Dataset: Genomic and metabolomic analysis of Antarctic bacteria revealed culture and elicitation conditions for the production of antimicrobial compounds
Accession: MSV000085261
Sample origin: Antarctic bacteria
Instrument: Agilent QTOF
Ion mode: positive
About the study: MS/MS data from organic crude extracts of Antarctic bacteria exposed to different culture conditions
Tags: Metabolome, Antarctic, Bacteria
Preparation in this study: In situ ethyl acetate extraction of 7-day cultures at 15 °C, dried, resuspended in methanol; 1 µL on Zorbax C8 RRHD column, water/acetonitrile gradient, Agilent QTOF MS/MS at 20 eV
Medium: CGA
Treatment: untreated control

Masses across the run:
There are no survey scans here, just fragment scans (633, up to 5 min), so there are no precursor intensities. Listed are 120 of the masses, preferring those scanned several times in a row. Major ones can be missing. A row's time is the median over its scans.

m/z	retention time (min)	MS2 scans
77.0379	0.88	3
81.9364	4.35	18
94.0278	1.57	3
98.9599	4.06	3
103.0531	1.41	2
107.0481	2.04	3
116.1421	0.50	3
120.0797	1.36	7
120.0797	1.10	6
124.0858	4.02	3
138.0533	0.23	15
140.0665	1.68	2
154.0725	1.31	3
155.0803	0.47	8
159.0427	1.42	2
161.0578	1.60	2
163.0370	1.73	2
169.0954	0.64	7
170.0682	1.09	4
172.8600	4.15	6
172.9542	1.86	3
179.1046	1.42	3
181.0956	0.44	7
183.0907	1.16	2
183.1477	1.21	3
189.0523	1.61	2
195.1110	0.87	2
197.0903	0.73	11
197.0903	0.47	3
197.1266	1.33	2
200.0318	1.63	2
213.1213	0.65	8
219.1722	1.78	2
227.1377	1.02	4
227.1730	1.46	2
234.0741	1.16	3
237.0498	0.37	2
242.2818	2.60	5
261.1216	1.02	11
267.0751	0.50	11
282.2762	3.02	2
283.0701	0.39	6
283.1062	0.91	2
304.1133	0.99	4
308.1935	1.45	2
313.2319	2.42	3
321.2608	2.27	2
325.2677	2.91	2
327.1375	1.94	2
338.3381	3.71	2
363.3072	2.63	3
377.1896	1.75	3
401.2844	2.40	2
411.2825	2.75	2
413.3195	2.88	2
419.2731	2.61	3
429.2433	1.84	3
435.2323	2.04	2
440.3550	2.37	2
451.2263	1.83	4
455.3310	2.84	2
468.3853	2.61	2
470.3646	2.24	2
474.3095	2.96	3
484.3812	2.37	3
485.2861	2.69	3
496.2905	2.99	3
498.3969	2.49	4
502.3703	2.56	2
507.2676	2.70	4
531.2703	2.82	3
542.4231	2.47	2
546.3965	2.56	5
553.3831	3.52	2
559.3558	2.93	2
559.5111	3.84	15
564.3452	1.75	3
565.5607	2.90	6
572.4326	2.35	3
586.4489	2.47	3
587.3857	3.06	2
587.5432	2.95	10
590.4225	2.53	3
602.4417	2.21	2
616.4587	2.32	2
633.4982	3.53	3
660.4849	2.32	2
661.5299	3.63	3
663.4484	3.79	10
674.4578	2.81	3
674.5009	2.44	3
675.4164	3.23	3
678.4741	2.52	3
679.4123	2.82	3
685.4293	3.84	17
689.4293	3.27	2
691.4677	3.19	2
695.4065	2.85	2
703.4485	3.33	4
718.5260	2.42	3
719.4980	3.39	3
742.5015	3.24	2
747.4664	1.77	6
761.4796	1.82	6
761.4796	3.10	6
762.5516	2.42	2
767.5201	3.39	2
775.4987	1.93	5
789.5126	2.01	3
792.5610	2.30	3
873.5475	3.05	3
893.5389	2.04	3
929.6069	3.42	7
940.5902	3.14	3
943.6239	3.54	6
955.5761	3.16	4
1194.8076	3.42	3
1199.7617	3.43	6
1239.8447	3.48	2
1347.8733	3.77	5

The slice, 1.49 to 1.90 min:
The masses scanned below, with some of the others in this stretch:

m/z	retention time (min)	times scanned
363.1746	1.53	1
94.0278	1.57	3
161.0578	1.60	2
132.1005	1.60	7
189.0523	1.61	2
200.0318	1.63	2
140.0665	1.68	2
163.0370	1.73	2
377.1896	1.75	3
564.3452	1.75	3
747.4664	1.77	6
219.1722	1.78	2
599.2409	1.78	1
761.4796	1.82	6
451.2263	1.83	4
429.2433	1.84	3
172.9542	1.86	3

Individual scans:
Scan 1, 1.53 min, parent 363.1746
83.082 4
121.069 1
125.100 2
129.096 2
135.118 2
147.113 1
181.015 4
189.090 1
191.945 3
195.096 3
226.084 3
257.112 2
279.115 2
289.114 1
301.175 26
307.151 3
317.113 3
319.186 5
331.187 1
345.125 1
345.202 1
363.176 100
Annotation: Candidate ion formulas, none certain: C15H27N2O8+ 0.09. Precursor loses CO2 to 319.186. Fragments with one fitting formula: 135.118 C10H15+.

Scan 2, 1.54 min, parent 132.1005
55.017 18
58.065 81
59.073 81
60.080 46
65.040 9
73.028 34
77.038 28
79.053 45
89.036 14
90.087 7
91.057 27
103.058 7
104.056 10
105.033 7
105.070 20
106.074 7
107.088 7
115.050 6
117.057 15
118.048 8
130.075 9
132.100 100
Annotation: C6H14NO2+; most likely C6H13NO2 as [M+H]+. No structure assigned. Estimated probability 0.81.
Peaks:
  55.017 C3H3O+
  58.065 C3H8N+
  60.080 C3H10N+
  73.028 C3H5O2+
  79.053 C6H7+
  132.100 C6H14NO2+ (precursor)

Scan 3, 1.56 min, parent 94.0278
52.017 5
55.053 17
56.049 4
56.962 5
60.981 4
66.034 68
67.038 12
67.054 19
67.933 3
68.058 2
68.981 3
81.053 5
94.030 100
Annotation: C5H4NO+; most likely C5H3NO as [M+H]+. No structure assigned. This scan alone may not settle the call. Estimated probability 0.74.
Peaks:
  52.017 C3H2N+
  66.034 C4H4N+
  94.030 C5H4NO+ (precursor)
Ranked candidates:
  5-aminopenta-2,4-diynal, NC#CC#CC=O as [M+H]+ 0.07
  Pyrrole-2-carboxylic acid, O=C(O)c1ccc[nH]1 as [M+H-H2O]+ 0.03
  N,N-diethynylformamide, C#CN(C#C)C=O as [M+H]+ 0.03
  O=c1c2cc[nH]c12 as [M+H]+ (in silico) 0.03
  something else 0.84

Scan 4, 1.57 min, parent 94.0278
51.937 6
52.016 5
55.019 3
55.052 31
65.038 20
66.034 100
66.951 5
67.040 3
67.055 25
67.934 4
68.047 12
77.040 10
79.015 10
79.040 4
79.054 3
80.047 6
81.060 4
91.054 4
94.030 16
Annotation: C5H4NO+; most likely C5H3NO as [M+H]+. No structure assigned. Estimated probability 0.71.
Peaks:
  66.034 C4H4N+
  94.030 C5H4NO+ (precursor)
Ranked candidates:
  5-aminopenta-2,4-diynal, NC#CC#CC=O as [M+H]+ 0.09
  Pyrrole-2-carboxylic acid, O=C(O)c1ccc[nH]1 as [M+H-H2O]+ 0.04
  N,N-diethynylformamide, C#CN(C#C)C=O as [M+H]+ 0.04
  O=c1c2cc[nH]c12 as [M+H]+ (in silico) 0.04
  something else 0.79

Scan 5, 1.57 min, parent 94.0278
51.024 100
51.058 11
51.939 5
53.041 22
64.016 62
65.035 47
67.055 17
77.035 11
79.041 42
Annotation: Tentative composition C5H4NO+. This scan alone may not settle the call.

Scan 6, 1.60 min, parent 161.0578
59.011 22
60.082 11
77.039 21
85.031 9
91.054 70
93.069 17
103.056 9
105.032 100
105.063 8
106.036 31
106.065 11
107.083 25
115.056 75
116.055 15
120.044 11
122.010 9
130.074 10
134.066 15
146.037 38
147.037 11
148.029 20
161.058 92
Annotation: Tentative composition C10H9O2+. This scan alone may not settle the call. Estimated probability 0.82.
Peaks:
  59.011 C2H3O2+
  77.039 C6H5+
  91.054 C7H7+
  105.032 C7H5O+
  161.058 C10H9O2+ (precursor)
Ranked candidates for C10H8O2 [M+H]+:
  1,3-dihydroazulene-2,6-dione, O=C1Cc2ccc(=O)ccc2C1 0.10
  2-benzoylprop-2-enal, C=C(C=O)C(=O)c1ccccc1 0.03
  something else 0.87

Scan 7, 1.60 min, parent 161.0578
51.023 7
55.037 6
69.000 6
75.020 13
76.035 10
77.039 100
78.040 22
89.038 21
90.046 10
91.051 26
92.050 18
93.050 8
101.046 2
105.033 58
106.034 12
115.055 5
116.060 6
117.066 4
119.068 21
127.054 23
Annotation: C10H9O2+; most likely C10H8O2 as [M+H]+. No structure assigned. This scan alone may not settle the call. Estimated probability 0.81.
Peaks:
  51.023 C4H3+
  77.039 C6H5+
  89.038 C7H5+
  105.033 C7H5O+
  115.055 C9H7+

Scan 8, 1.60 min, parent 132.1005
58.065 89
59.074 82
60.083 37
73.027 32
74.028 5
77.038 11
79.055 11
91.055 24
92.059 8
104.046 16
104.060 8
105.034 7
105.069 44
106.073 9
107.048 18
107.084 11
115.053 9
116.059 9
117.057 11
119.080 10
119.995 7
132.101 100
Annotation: Ion formula C6H14NO2+; adduct and structure open. This scan alone may not settle the call. Estimated probability 0.98.
Peaks:
  58.065 C3H8N+
  73.027 C3H5O2+
  79.055 C6H7+
  132.101 C6H14NO2+ (precursor)
Ranked candidates:
  (2-hydroxy-3-oxopropyl)-trimethylazanium, C[N+](C)(C)CC(O)C=O as [M]+ 0.17
  Beta-alanine betaine, C[N+](C)(C)CCC(=O)[O-] as [M+H]+ 0.13
  something else 0.70

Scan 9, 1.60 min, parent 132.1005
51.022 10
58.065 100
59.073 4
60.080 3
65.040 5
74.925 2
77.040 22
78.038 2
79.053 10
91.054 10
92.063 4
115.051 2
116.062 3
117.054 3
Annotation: C6H14NO2+; most likely C6H13NO2 as [M+H]+. No structure assigned. Estimated probability 0.72.
Peaks:
  51.022 C4H3+
  58.065 C3H8N+
  79.053 C6H7+
Ranked candidates:
  Alanine betaine, CC(C(=O)[O-])[N+](C)(C)C as [M+H]+ 0.29
  (2-methoxy-2-oxoethyl)-trimethylazanium, COC(=O)C[N+](C)(C)C as [M]+ 0.07
  Beta-alanine betaine, C[N+](C)(C)CCC(=O)[O-] as [M+H]+ 0.04
  (3-hydroxy-2-oxopropyl)-trimethylazanium, C[N+](C)(C)CC(=O)CO as [M]+ 0.04
  something else 0.56

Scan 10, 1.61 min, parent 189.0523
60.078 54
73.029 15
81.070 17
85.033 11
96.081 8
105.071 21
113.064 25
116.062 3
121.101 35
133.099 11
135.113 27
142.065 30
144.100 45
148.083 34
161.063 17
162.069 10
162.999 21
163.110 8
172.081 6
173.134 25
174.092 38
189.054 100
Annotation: Tentative composition C11H9O3+. This scan alone may not settle the call. Some main peaks are unassigned, so the spectrum may be mixed.

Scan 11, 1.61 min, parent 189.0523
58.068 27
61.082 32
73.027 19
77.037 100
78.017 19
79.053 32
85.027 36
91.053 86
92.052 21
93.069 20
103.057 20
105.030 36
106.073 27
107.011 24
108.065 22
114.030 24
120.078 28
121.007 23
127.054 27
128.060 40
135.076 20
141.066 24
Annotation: Tentative composition C11H9O3+. This scan alone may not settle the call. Some main peaks are unassigned, so the spectrum may be mixed.

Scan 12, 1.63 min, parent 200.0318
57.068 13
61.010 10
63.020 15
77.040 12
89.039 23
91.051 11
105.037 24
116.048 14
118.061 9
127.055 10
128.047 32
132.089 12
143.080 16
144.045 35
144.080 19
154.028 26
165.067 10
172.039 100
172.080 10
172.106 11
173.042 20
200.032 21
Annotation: Ion formula C11H6NO3+; adduct and structure open. This scan alone may not settle the call.

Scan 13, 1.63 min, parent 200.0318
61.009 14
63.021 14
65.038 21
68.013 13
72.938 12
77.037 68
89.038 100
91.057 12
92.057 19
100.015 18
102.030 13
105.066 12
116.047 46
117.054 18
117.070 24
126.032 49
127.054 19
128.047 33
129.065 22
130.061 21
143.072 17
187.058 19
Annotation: Tentative composition C9H7NNaO3+.

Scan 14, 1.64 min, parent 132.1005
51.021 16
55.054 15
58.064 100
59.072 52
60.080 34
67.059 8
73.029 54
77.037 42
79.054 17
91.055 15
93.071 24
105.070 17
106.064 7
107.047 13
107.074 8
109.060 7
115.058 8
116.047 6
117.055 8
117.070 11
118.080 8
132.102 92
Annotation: Ion formula C6H14NO2+; adduct and structure open. This scan alone may not settle the call. Estimated probability 0.98.
Peaks:
  51.021 C4H3+
  55.054 C4H7+
  58.064 C3H8N+
  60.080 C3H10N+
  73.029 C3H5O2+
  79.054 C6H7+
  132.102 C6H14NO2+ (precursor)
Ranked candidates:
  (2-hydroxy-3-oxopropyl)-trimethylazanium, C[N+](C)(C)CC(O)C=O as [M]+ 0.17
  Beta-alanine betaine, C[N+](C)(C)CCC(=O)[O-] as [M+H]+ 0.13
  something else 0.70

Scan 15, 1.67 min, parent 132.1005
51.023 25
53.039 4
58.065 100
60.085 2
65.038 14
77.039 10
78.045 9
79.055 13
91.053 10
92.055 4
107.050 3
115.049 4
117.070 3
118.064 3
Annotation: C6H14NO2+; most likely C6H13NO2 as [M+H]+. No structure assigned. Estimated probability 0.71.
Peaks:
  51.023 C4H3+
  58.065 C3H8N+
  65.038 C5H5+
  79.055 C6H7+
Ranked candidates:
  Alanine betaine, CC(C(=O)[O-])[N+](C)(C)C as [M+H]+ 0.28
  (2-methoxy-2-oxoethyl)-trimethylazanium, COC(=O)C[N+](C)(C)C as [M]+ 0.07
  Beta-alanine betaine, C[N+](C)(C)CCC(=O)[O-] as [M+H]+ 0.04
  (3-hydroxy-2-oxopropyl)-trimethylazanium, C[N+](C)(C)CC(=O)CO as [M]+ 0.04
  something else 0.57

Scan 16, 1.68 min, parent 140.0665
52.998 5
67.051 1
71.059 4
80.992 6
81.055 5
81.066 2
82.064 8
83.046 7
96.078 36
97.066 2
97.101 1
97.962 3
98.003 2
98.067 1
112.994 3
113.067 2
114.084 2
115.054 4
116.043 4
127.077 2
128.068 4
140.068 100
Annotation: C5H11NNaO2+; most likely C5H11NO2 as [M+Na]+. No structure assigned. This scan alone may not settle the call. Estimated probability 0.79.
Peaks:
  52.998 CH2NaO+
  83.046 C3H8NaO+
  96.078 C4H11NNa+
  140.068 C5H11NNaO2+ (precursor)

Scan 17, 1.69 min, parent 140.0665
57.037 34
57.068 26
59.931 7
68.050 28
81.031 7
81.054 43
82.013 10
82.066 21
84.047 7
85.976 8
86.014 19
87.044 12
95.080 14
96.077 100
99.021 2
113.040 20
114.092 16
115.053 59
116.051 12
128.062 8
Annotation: Tentative composition C5H11NNaO2+. This scan alone may not settle the call. Estimated probability 0.83.
Peaks:
  57.068 C4H9+
  68.050 C4H6N+
  81.031 C3H6NaO+
  82.066 C5H8N+
  87.044 C4H7O2+
  96.077 C4H11NNa+

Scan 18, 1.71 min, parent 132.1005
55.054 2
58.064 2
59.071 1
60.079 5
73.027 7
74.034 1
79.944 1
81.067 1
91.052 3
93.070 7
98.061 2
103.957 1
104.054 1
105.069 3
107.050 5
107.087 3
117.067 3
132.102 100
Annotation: Tentative composition C6H14NO2+.

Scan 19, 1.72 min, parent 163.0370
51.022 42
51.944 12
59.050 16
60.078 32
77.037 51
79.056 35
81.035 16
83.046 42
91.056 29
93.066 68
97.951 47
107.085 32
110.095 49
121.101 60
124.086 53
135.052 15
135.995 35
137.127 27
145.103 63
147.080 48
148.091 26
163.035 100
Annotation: Precursor loses C3H2O3 to 77.037. Fragments with one fitting formula: 59.050 C3H7O+.

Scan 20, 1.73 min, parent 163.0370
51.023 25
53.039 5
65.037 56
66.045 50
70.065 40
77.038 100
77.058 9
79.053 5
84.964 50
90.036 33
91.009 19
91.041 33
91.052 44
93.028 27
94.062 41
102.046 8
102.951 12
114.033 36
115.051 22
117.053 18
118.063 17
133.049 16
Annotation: Precursor loses C3H2O3 to 77.038. Fragments with one fitting formula: 53.039 C4H5+, 51.023 C4H3+.

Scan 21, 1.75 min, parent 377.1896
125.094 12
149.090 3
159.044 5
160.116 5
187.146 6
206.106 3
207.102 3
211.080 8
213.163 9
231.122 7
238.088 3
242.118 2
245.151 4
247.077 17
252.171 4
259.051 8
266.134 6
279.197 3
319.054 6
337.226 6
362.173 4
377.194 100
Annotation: Precursor loses C5H8O4 to 245.151. Fragments with one fitting formula: 149.090 C5H13N2O3+.

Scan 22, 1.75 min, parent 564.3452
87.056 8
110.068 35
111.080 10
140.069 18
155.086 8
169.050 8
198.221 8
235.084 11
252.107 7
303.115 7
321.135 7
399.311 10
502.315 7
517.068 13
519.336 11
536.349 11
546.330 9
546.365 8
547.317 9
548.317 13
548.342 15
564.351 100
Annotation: Precursor loses NH3 to 547.317, CO to 536.349. Fragments with one fitting formula: 155.086 C12H11+, 87.056 C3H7N2O+.

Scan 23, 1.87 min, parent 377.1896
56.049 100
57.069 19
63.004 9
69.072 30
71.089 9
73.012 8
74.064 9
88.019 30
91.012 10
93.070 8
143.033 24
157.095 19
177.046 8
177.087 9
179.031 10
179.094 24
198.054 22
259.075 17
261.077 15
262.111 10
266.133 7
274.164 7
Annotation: Fragments with one fitting formula: 93.070 C7H9+, 57.069 C4H9+, 56.049 C3H6N+.

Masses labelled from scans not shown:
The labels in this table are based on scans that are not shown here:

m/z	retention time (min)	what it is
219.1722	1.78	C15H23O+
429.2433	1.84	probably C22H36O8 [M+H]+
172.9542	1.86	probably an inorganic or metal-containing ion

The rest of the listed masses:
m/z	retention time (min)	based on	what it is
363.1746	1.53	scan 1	unknown
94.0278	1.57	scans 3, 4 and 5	probably C5H3NO [M+H]+
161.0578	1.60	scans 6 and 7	probably C10H8O2 [M+H]+
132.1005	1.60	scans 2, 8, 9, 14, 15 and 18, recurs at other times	probably C6H13NO2 [M+H]+ (perhaps background, or a peak's tail)
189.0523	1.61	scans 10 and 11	tentatively C11H9O3+ (the spectrum may be mixed)
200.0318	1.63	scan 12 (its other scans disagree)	probably C11H6NO3+
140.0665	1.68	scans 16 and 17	probably C5H11NO2 [M+Na]+
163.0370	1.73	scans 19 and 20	unknown
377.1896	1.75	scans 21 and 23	unknown
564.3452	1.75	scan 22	unknown
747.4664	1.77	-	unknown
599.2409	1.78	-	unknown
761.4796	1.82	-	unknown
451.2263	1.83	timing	probably [M+Na]+ of the molecule that gives 429.2433 (C22H36O8)

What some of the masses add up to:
- At 1.84 min, 2 masses probably come from one molecule, C22H36O8: 429.2433 [M+H]+ and 451.2263 [M+Na]+.